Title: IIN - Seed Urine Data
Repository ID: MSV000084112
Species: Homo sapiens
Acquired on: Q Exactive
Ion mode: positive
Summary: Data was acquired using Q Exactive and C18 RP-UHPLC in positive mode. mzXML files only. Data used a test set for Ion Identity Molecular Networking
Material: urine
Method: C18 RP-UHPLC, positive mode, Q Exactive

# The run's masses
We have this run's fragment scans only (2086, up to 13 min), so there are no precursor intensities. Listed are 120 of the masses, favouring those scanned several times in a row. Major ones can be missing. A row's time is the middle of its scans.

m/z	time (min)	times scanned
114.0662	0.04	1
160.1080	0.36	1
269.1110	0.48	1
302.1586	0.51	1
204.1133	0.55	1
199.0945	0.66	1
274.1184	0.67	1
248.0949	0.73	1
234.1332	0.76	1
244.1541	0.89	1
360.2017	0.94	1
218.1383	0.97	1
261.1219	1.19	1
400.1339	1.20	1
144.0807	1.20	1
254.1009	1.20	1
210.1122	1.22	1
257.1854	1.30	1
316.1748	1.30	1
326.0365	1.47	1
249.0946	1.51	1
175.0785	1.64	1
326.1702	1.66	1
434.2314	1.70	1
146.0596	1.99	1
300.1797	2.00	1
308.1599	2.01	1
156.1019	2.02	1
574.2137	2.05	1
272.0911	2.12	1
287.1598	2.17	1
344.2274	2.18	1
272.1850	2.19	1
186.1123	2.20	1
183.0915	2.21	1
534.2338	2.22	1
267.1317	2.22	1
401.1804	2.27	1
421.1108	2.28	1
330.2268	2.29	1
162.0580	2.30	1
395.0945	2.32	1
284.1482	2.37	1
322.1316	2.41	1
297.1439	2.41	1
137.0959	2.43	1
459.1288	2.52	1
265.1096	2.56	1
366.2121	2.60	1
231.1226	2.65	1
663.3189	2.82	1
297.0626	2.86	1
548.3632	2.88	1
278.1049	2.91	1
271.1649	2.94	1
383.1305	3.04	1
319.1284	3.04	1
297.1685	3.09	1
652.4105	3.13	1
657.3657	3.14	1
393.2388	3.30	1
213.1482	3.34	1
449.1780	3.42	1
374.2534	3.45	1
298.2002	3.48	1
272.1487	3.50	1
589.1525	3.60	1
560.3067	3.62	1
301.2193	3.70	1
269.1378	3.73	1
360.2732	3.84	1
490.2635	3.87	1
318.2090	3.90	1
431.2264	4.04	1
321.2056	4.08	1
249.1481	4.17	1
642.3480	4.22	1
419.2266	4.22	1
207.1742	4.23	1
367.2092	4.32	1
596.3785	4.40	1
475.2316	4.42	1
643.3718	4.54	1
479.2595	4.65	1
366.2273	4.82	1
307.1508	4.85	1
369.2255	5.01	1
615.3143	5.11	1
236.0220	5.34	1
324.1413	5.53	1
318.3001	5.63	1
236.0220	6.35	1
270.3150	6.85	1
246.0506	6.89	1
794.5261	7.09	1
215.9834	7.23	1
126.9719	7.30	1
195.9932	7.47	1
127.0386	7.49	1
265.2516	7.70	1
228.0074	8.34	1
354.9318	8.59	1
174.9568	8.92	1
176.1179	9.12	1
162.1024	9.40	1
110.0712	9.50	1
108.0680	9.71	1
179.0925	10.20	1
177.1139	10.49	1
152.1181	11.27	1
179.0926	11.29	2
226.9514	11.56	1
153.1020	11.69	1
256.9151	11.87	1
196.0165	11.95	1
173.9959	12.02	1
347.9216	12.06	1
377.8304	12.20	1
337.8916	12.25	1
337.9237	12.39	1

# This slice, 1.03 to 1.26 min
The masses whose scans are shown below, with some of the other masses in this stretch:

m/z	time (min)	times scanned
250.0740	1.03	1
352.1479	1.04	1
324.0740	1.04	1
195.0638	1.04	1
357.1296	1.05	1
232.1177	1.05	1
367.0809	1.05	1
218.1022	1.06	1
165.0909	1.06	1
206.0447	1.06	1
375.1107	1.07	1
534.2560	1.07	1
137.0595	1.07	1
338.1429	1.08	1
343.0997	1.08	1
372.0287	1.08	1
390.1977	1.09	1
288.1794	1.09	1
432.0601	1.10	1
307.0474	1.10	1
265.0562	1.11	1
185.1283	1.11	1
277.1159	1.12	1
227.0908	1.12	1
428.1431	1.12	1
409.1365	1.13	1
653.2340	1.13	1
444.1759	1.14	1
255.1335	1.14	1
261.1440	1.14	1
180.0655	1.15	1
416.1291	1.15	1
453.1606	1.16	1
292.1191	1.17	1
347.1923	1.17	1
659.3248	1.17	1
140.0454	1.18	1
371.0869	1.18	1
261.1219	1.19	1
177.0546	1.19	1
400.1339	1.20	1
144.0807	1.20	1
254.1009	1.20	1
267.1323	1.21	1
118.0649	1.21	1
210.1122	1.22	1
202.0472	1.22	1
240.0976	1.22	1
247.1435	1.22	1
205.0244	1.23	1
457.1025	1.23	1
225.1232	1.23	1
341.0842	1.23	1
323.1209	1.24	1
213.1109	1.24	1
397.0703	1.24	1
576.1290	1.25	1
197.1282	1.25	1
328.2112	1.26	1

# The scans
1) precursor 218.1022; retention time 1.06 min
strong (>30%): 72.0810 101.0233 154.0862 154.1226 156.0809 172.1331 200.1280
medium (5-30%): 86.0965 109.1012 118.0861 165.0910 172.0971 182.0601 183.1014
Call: The ion is C9H16NO5+.

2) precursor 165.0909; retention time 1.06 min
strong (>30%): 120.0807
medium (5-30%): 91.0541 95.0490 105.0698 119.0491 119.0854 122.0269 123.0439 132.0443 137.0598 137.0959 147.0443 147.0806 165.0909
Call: Losses from the precursor: CO to 137.0959, C2H4 to 137.0598, C3H6 to 123.0439, CH2O2 to 119.0854. Fragments with one fitting formula: 137.0959 C9H13O+, 123.0439 C7H7O2+, 120.0807 C8H10N+, 119.0854 C9H11+, 105.0698 C8H9+, 95.0490 C6H7O+, 91.0541 C7H7+. Often a marker: 120.0807 (phenylalanine immonium); isomers are possible. No formula scored well. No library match.

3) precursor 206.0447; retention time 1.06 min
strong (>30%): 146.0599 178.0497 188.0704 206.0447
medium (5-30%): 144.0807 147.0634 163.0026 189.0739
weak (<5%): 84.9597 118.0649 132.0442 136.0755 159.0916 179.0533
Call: [M+H]+ of C10H7NO4, probably xanthurenic acid, O=C(O)c1cc(O)c2cccc(O)c2n1. Class: Quinolines and derivatives.
Assigned peaks:
m/z 118.0649 C8H8N+ (C2O4 lost)
m/z 178.0497 C9H8NO3+ (CO lost)
m/z 206.0447 C10H8NO4+ (precursor)
Candidates for C10H7NO4 [M+H]+, with the chance of each:
xanthurenic acid, O=C(O)c1cc(O)c2cccc(O)c2n1: 75%
something else: 25%

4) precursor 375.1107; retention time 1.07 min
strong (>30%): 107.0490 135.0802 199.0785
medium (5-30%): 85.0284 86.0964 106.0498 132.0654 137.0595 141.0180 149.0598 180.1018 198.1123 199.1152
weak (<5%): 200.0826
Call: Losses from the precursor: C6H8O6 to 199.0785. Fragments with one fitting formula: 135.0802 C9H11O+, 132.0654 C5H10NO3+, 107.0490 C7H7O+, 106.0498 C3H8NO3+, 86.0964 C5H12N+, 85.0284 C4H5O2+. No formula scored well. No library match.

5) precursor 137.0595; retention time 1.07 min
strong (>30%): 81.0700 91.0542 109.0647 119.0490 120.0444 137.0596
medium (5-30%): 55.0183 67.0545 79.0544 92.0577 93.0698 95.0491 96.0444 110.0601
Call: C8H9O2+; most likely C8H8O2 as [M+H]+. No structure assigned.
Assigned peaks:
m/z 55.0183 C3H3O+ (C5H6O lost)
m/z 67.0545 C5H7+ (C3H2O2 lost)
m/z 79.0544 C6H7+ (C2H2O2 lost)
m/z 81.0700 C6H9+ (C2O2 lost)
m/z 91.0542 C7H7+ (CH2O2 lost)
m/z 93.0698 C7H9+ (CO2 lost)
m/z 95.0491 C6H7O+ (C2H2O lost)
m/z 109.0647 C7H9O+ (CO lost)
m/z 119.0490 C8H7O+ (H2O lost)
m/z 137.0596 C8H9O2+ (precursor)
Candidates for C8H8O2 [M+H]+, with the chance of each:
4-ethylcyclohexa-3,5-diene-1,2-dione, CCC1=CC(=O)C(=O)C=C1: 5%
3-ethylcyclohexa-3,5-diene-1,2-dione, CCC1=CC=CC(=O)C1=O: 5%
2,6-Dimethylbenzoquinone, CC1=CC(=O)C=C(C)C1=O: 4%
something else: 86%

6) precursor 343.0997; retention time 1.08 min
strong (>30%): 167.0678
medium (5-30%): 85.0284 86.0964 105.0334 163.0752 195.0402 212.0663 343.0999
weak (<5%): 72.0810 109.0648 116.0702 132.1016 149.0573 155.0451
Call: Losses from the precursor: C6H8O6 to 167.0678. Fragments with one fitting formula: 86.0964 C5H12N+, 85.0284 C4H5O2+. Often a marker: 86.0964 (leucine or isoleucine immonium); isomers are possible. No formula scored well. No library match.

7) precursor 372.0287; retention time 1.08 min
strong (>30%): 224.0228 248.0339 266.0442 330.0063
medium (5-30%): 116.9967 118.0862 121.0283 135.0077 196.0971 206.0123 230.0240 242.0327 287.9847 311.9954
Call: Fragments with one fitting formula: 118.0862 C5H12NO2+. No formula scored well. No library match.

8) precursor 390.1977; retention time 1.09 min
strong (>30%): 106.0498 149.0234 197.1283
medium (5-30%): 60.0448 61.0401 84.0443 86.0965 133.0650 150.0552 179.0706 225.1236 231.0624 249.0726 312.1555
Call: Fragments with one fitting formula: 106.0498 C3H8NO3+, 86.0965 C5H12N+, 84.0443 C4H6NO+, 60.0448 C2H6NO+. Often a marker: 86.0965 (leucine or isoleucine immonium); isomers are possible. No formula scored well. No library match.

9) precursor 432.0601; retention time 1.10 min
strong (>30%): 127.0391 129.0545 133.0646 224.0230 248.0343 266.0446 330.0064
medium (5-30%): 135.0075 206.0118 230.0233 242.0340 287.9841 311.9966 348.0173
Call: Fragments with one fitting formula: 129.0545 C6H9O3+, 127.0391 C6H7O3+. No formula scored well. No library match.

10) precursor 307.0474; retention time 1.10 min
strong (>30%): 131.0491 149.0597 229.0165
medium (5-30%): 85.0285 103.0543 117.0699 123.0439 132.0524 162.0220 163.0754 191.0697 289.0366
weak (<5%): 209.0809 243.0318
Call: Ion formula probably C11H15O8S+. Another ion of the same compound would help confirm this.
Assigned peaks:
m/z 85.0285 C4H5O2+
m/z 103.0543 C8H7+
m/z 117.0699 C9H9+
m/z 123.0439 C7H7O2+
m/z 131.0491 C9H7O+
m/z 149.0597 C9H9O2+
m/z 163.0754 C10H11O2+
m/z 209.0809 C11H13O4+ (H2O4S lost)
m/z 229.0165 C9H9O5S+ (C2H6O3 lost)
m/z 243.0318 C10H11O5S+ (CH2O2 + H2O lost)
m/z 289.0366 C11H13O7S+ (H2O lost)

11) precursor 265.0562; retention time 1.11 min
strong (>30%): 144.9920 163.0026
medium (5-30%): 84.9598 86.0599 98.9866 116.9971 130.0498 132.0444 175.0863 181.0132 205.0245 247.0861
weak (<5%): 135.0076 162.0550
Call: Fragments with one fitting formula: 130.0498 C5H8NO3+, 86.0599 C4H8NO+. No formula scored well. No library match.

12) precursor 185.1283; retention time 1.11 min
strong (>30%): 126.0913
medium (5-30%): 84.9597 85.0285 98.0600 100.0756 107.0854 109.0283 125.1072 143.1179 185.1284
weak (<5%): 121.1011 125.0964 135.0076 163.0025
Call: Tentatively N-[3-(2-oxopyrrolidin-1-yl)propyl]acetamide, CC(=O)NCCCN1CCCC1=O or a related isomer (C9H16N2O2, [M+H]+).
Assigned peaks:
m/z 85.0285 C4H5O2+
m/z 98.0600 C5H8NO+ (C4H9NO lost)
m/z 100.0756 C5H10NO+ (C4H7NO lost)
m/z 107.0854 C8H11+ (CH6N2O2 lost)
m/z 125.1072 C7H13N2+ (C2H4O2 lost)
m/z 126.0913 C7H12NO+ (C2H5NO lost)
m/z 143.1179 C7H15N2O+ (C2H2O lost)
m/z 185.1284 C9H17N2O2+ (precursor)
Candidates for C9H16N2O2 [M+H]+, with the chance of each:
N-[3-(2-oxopyrrolidin-1-yl)propyl]acetamide, CC(=O)NCCCN1CCCC1=O: 48%
something else: 52%

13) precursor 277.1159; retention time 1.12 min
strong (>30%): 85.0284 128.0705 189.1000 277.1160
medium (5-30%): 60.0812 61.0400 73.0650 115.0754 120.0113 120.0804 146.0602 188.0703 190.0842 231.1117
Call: The ion is C12H18N2NaO4+. Class: Carboxylic acids and derivatives. Another ion of the same compound would help confirm this.
Assigned peaks:
m/z 60.0812 C3H10N+
m/z 73.0650 C4H9O+
m/z 85.0284 C4H5O2+
m/z 115.0754 C6H11O2+
m/z 120.0804 C8H10N+
m/z 128.0705 C6H10NO2+
m/z 146.0602 C9H8NO+
m/z 188.0703 C11H10NO2+
m/z 189.1000 C9H14N2NaO+ (C3H4O3 lost)
m/z 190.0842 C9H13NNaO2+ (C3H5NO2 lost)
m/z 277.1160 C12H18N2NaO4+ (precursor)

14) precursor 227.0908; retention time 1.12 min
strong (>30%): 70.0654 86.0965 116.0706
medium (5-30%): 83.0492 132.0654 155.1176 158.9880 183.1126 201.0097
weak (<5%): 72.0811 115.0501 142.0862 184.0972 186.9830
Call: Fragments with one fitting formula: 132.0654 C5H10NO3+, 116.0706 C5H10NO2+, 83.0492 C5H7O+, 70.0654 C4H8N+. Often a marker: 70.0654 (proline immonium); isomers are possible. No formula scored well. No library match.

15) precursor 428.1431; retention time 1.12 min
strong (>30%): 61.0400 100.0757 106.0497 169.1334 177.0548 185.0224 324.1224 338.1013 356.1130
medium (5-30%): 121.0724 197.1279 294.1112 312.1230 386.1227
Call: Fragments with one fitting formula: 169.1334 C9H17N2O+, 106.0497 C3H8NO3+, 100.0757 C5H10NO+. No formula scored well. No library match.

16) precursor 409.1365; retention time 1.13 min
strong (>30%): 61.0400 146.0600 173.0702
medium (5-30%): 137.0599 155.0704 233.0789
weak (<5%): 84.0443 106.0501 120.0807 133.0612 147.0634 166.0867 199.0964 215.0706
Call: Fragments with one fitting formula: 155.0704 C8H11O3+, 137.0599 C8H9O2+. Tentative formulas, best first: C20H20F3N2O4+ 0.43. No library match.

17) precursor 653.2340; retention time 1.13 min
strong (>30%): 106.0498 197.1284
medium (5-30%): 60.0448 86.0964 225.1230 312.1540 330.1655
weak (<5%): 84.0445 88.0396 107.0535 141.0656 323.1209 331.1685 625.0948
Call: Fragments with one fitting formula: 106.0498 C3H8NO3+, 86.0964 C5H12N+, 60.0448 C2H6NO+. No formula scored well. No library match.

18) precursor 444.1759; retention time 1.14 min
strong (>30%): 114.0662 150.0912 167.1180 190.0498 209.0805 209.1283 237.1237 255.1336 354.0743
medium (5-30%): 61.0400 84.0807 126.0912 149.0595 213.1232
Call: C22H26N3O7+; most likely C22H25N3O7 as [M+H]+. No structure assigned.
Assigned peaks:
m/z 84.0807 C5H10N+
m/z 114.0662 C4H8N3O+
m/z 126.0912 C7H12NO+
m/z 149.0595 C9H9O2+
m/z 150.0912 C9H12NO+
m/z 167.1180 C9H15N2O+
m/z 190.0498 C10H8NO3+
m/z 209.0805 C11H13O4+
m/z 209.1283 C11H17N2O2+
m/z 213.1232 C10H17N2O3+
m/z 237.1237 C12H17N2O3+
m/z 255.1336 C12H19N2O4+
m/z 354.0743 C19H14O7+•
Candidates for C22H25N3O7 [M+H]+, with the chance of each:
CCC1CCC2(CC1)NC(=O)N(CC(=O)OCC(=O)c1ccc3c(c1)NC(=O)CO3)C2=O: 21%
something else: 79%

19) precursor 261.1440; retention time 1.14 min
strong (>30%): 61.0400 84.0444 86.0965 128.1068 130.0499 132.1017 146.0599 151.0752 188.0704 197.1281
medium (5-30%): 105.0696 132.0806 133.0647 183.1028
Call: C11H21N2O5+; most likely C11H20N2O5 as [M+H]+. No structure assigned. Class: Carboxylic acids and derivatives.
Assigned peaks:
m/z 84.0444 C4H6NO+
m/z 86.0965 C5H12N+
m/z 105.0696 C8H9+
m/z 128.1068 C7H14NO+
m/z 130.0499 C5H8NO3+
m/z 132.0806 C9H10N+
m/z 132.1017 C6H14NO2+
m/z 133.0647 C9H9O+
m/z 146.0599 C9H8NO+
m/z 151.0752 C9H11O2+
m/z 197.1281 C10H17N2O2+ (CH2O2 + H2O lost)
Candidates for C11H20N2O5 [M+H]+, with the chance of each:
gamma-Glu-Ile, CCC(C)C(NC(=O)CCC(N)C(=O)O)C(=O)O: 33%
gamma-Glutamylleucine, CC(C)CC(NC(=O)CCC(N)C(=O)O)C(=O)O: 11%
something else: 56%

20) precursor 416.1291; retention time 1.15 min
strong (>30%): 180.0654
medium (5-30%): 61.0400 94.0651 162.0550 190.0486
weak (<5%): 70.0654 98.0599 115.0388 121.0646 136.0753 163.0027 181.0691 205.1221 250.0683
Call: Tentative formulas, best first: C16H22N3O10+ 0.68. If right, neutral C16H21N3O10, [M+H]+. If C16H22N3O10+: assigned product ions: 180.0654 C9H10NO3+, 162.0550 C9H8NO2+, 94.0651 C6H8N+. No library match.

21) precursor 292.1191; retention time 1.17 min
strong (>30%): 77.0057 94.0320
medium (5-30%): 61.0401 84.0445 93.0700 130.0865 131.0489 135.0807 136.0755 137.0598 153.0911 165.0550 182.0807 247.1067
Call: Fragments with one fitting formula: 153.0911 C9H13O2+, 136.0755 C8H10NO+, 135.0807 C9H11O+, 130.0865 C6H12NO2+, 93.0700 C7H9+, 84.0445 C4H6NO+. Often a marker: 136.0755 (tyrosine immonium); isomers are possible. No formula scored well. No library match.

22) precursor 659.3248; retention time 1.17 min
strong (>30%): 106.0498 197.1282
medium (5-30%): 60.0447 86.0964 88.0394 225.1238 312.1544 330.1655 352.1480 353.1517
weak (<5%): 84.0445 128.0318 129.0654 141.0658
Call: Ion formula probably C28H47N6O12+.
Assigned peaks:
m/z 60.0447 C2H6NO+
m/z 84.0445 C4H6NO+
m/z 86.0964 C5H12N+
m/z 88.0394 C3H6NO2+
m/z 106.0498 C3H8NO3+
m/z 197.1282 C10H17N2O2+
m/z 225.1238 C11H17N2O3+
m/z 312.1544 C14H22N3O5+
m/z 330.1655 C14H24N3O6+
Candidates for C14H23N3O6 [2M+H]+, with the chance of each:
CC(C)CC(NC(=O)C1CCC(=O)N1)C(=O)NC(CO)C(=O)O (in silico): 20%
something else: 80%

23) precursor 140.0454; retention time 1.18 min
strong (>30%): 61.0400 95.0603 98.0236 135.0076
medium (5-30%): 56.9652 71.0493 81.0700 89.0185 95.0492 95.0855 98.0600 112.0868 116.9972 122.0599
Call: Ion formula probably C5H6N3O2+. Another ion of the same compound would help confirm this. Some main peaks are unassigned, so the spectrum may be mixed.

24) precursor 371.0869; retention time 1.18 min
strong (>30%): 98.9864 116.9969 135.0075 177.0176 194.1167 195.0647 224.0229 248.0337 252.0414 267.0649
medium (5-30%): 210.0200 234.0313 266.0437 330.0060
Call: Tentative formulas, best first: C16H17F2N2O4S+ 0.28. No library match.

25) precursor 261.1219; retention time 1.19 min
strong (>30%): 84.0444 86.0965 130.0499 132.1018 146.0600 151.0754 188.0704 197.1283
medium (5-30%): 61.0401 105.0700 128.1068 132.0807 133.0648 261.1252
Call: Tentatively cyclo(tyrosyl-prolyl), O=C1NC(Cc2ccc(O)cc2)C(=O)N2CCCC12 or a related isomer (C14H16N2O3, [M+H]+). This scan alone may not settle the call.
Assigned peaks:
m/z 84.0444 C4H6NO+
m/z 86.0965 C5H12N+
m/z 105.0700 C8H9+
m/z 130.0499 C5H8NO3+
m/z 132.0807 C9H10N+
m/z 133.0648 C9H9O+
m/z 146.0600 C9H8NO+
m/z 151.0754 C9H11O2+
m/z 188.0704 C11H10NO2+ (C3H7NO lost)
m/z 261.1252 C14H17N2O3+ (precursor)
Candidates for C14H16N2O3 [M+H]+, with the chance of each:
cyclo(tyrosyl-prolyl), O=C1NC(Cc2ccc(O)cc2)C(=O)N2CCCC12: 24%
something else: 76%

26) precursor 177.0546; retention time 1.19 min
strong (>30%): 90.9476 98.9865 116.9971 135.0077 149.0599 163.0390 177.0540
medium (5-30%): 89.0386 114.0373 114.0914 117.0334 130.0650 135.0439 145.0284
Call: The ion is C10H9O3+.

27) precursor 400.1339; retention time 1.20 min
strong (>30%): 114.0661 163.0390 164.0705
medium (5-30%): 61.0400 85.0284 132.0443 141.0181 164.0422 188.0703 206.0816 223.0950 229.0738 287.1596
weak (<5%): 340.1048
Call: Fragments with one fitting formula: 114.0661 C4H8N3O+, 85.0284 C4H5O2+. Tentative formulas, best first: C16H22N3O9+ 0.25. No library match.

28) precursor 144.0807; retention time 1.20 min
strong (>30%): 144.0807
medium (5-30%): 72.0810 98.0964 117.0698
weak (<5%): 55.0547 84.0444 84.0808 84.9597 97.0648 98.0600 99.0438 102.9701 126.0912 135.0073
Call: Ion formula probably C10H10N+.

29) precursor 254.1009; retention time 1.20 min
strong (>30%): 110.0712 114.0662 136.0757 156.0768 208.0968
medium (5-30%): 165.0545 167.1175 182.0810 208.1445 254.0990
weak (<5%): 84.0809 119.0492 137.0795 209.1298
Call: Losses from the precursor: CH2O2 to 208.0968. Fragments with one fitting formula: 136.0757 C8H10NO+, 114.0662 C4H8N3O+, 110.0712 C5H8N3+. Often a marker: 136.0757 (tyrosine immonium), 110.0712 (histidine immonium); isomers are possible. No formula scored well. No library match.

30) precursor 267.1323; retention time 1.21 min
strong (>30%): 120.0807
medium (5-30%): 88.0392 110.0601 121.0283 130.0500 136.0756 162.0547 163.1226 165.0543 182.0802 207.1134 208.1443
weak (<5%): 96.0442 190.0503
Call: Ion formula probably C13H19N2O4+.
Assigned peaks:
m/z 88.0392 C3H6NO2+
m/z 96.0442 C5H6NO+
m/z 110.0601 C6H8NO+
m/z 120.0807 C8H10N+
m/z 121.0283 C7H5O2+
m/z 130.0500 C5H8NO3+
m/z 136.0756 C8H10NO+
m/z 162.0547 C9H8NO2+
m/z 163.1226 C10H15N2+
m/z 165.0543 C9H9O3+
m/z 182.0802 C9H12NO3+ (C4H7NO lost)
m/z 190.0503 C10H8NO3+
m/z 207.1134 C11H15N2O2+ (C2H4O2 lost)

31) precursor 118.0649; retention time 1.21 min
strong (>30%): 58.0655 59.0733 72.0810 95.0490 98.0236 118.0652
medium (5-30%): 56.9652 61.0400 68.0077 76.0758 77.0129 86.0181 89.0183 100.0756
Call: Ion formula probably C8H8N+.

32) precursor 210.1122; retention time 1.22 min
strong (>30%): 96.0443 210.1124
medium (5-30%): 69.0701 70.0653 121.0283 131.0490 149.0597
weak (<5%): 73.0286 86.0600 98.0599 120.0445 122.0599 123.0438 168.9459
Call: The ion is C11H16NO3+.
Assigned peaks:
m/z 69.0701 C5H9+
m/z 70.0653 C4H8N+
m/z 73.0286 C3H5O2+
m/z 86.0600 C4H8NO+
m/z 96.0443 C5H6NO+
m/z 98.0599 C5H8NO+
m/z 120.0445 C7H6NO+ (C4H10O2 lost)
m/z 121.0283 C7H5O2+ (C4H11NO lost)
m/z 122.0599 C7H8NO+ (C4H8O2 lost)
m/z 123.0438 C7H7O2+ (C4H9NO lost)
m/z 131.0490 C9H7O+
m/z 149.0597 C9H9O2+ (C2H7NO lost)
m/z 210.1124 C11H16NO3+ (precursor)

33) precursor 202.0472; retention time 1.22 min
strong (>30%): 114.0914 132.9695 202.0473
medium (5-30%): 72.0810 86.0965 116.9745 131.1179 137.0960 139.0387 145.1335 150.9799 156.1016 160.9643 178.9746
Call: Ion formula probably C9H9NNaO3+. Another ion of the same compound would help confirm this. Some main peaks are unassigned, so the spectrum may be mixed.

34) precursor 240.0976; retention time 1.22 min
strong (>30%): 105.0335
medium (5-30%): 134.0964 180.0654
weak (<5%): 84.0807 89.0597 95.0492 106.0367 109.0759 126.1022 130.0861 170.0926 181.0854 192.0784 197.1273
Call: The ion is C10H14N3O4+. This scan alone may not settle the call.
Assigned peaks:
m/z 105.0335 C7H5O+
m/z 109.0759 C6H9N2+
m/z 134.0964 C9H12N+
m/z 180.0654 C9H10NO3+ (CH4N2O lost)

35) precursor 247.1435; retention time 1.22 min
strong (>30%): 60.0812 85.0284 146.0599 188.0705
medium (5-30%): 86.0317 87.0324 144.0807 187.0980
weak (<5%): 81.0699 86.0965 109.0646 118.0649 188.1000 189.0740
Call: [M]+ of C14H19N2O2, probably Hypaphorine, C[N+](C)(C)C(Cc1c[nH]c2ccccc12)C(=O)O.
Assigned peaks:
m/z 60.0812 C3H10N+ protonated trimethylamine
m/z 85.0284 C4H5O2+
m/z 144.0807 C10H10N+
m/z 146.0599 C9H8NO+
m/z 188.0705 C11H10NO2+ (*C(Cc1c[nH]c2ccccc12)C(=O)O)
Candidates for C14H19N2O2 [M]+, with the chance of each:
Hypaphorine, C[N+](C)(C)C(Cc1c[nH]c2ccccc12)C(=O)O: 86%
something else: 14%

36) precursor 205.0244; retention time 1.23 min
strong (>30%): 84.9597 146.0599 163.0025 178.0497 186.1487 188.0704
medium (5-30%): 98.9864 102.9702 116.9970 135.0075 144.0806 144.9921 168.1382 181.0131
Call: Reads as calcium adduct ion (CaC3H9N4O4+).

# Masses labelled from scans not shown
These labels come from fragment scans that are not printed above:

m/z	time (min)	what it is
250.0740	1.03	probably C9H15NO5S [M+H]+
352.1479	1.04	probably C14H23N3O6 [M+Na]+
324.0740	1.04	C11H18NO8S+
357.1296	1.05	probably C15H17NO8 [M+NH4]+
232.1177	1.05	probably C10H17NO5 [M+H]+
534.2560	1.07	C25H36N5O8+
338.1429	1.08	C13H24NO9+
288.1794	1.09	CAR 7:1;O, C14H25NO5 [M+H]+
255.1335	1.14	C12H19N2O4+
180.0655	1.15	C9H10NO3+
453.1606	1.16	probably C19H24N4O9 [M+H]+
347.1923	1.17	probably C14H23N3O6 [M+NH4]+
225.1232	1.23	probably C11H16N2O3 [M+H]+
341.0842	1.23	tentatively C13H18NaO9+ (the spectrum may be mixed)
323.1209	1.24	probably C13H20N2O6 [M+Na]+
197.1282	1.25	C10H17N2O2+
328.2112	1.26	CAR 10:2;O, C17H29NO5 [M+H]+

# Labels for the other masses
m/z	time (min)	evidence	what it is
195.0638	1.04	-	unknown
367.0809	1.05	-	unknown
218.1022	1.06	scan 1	probably C9H16NO5+
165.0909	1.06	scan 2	unknown
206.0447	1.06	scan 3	likely xanthurenic acid, C10H7NO4 [M+H]+
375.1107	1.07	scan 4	unknown
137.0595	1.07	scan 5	probably C8H8O2 [M+H]+
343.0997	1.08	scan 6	unknown
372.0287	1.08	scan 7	unknown
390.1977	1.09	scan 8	unknown
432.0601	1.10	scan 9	unknown
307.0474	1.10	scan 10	tentatively C11H15O8S+
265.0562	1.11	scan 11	unknown
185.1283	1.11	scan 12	tentatively N-[3-(2-oxopyrrolidin-1-yl)propyl]acetamide or an isomer, C9H16N2O2 [M+H]+
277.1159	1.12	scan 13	probably C12H18N2NaO4+
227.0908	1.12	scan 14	unknown
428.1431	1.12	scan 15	unknown
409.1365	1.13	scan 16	unknown
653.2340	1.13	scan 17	unknown
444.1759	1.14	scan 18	probably C22H25N3O7 [M+H]+
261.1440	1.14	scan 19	probably C11H20N2O5 [M+H]+
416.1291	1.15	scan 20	unknown
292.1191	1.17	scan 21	unknown
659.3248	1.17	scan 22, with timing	probably [2M+H]+ of the molecule that gives 347.1923 (C14H23N3O6)
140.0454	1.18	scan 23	tentatively C5H6N3O2+ (the spectrum may be mixed)
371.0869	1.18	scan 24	unknown
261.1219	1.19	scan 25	tentatively cyclo(tyrosyl-prolyl) or an isomer, C14H16N2O3 [M+H]+
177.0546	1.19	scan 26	probably C10H9O3+
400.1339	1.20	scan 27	unknown
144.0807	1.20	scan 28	tentatively C10H10N+
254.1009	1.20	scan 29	unknown
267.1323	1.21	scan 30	tentatively C13H19N2O4+
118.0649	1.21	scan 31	tentatively C8H8N+
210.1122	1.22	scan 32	C11H16NO3+
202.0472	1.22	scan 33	tentatively C9H9NNaO3+ (the spectrum may be mixed)
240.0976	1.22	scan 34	probably C10H14N3O4+
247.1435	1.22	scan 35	likely Hypaphorine, C14H19N2O2 [M]+
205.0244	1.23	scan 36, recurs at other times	probably a calcium adduct ion (perhaps background, or a peak's tail)
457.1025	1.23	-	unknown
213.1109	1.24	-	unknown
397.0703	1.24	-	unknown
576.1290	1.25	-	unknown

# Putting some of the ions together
- At 1.17 min, 2 masses probably come from one molecule, C14H23N3O6: 347.1923 [M+NH4]+ and 659.3248 [2M+H]+.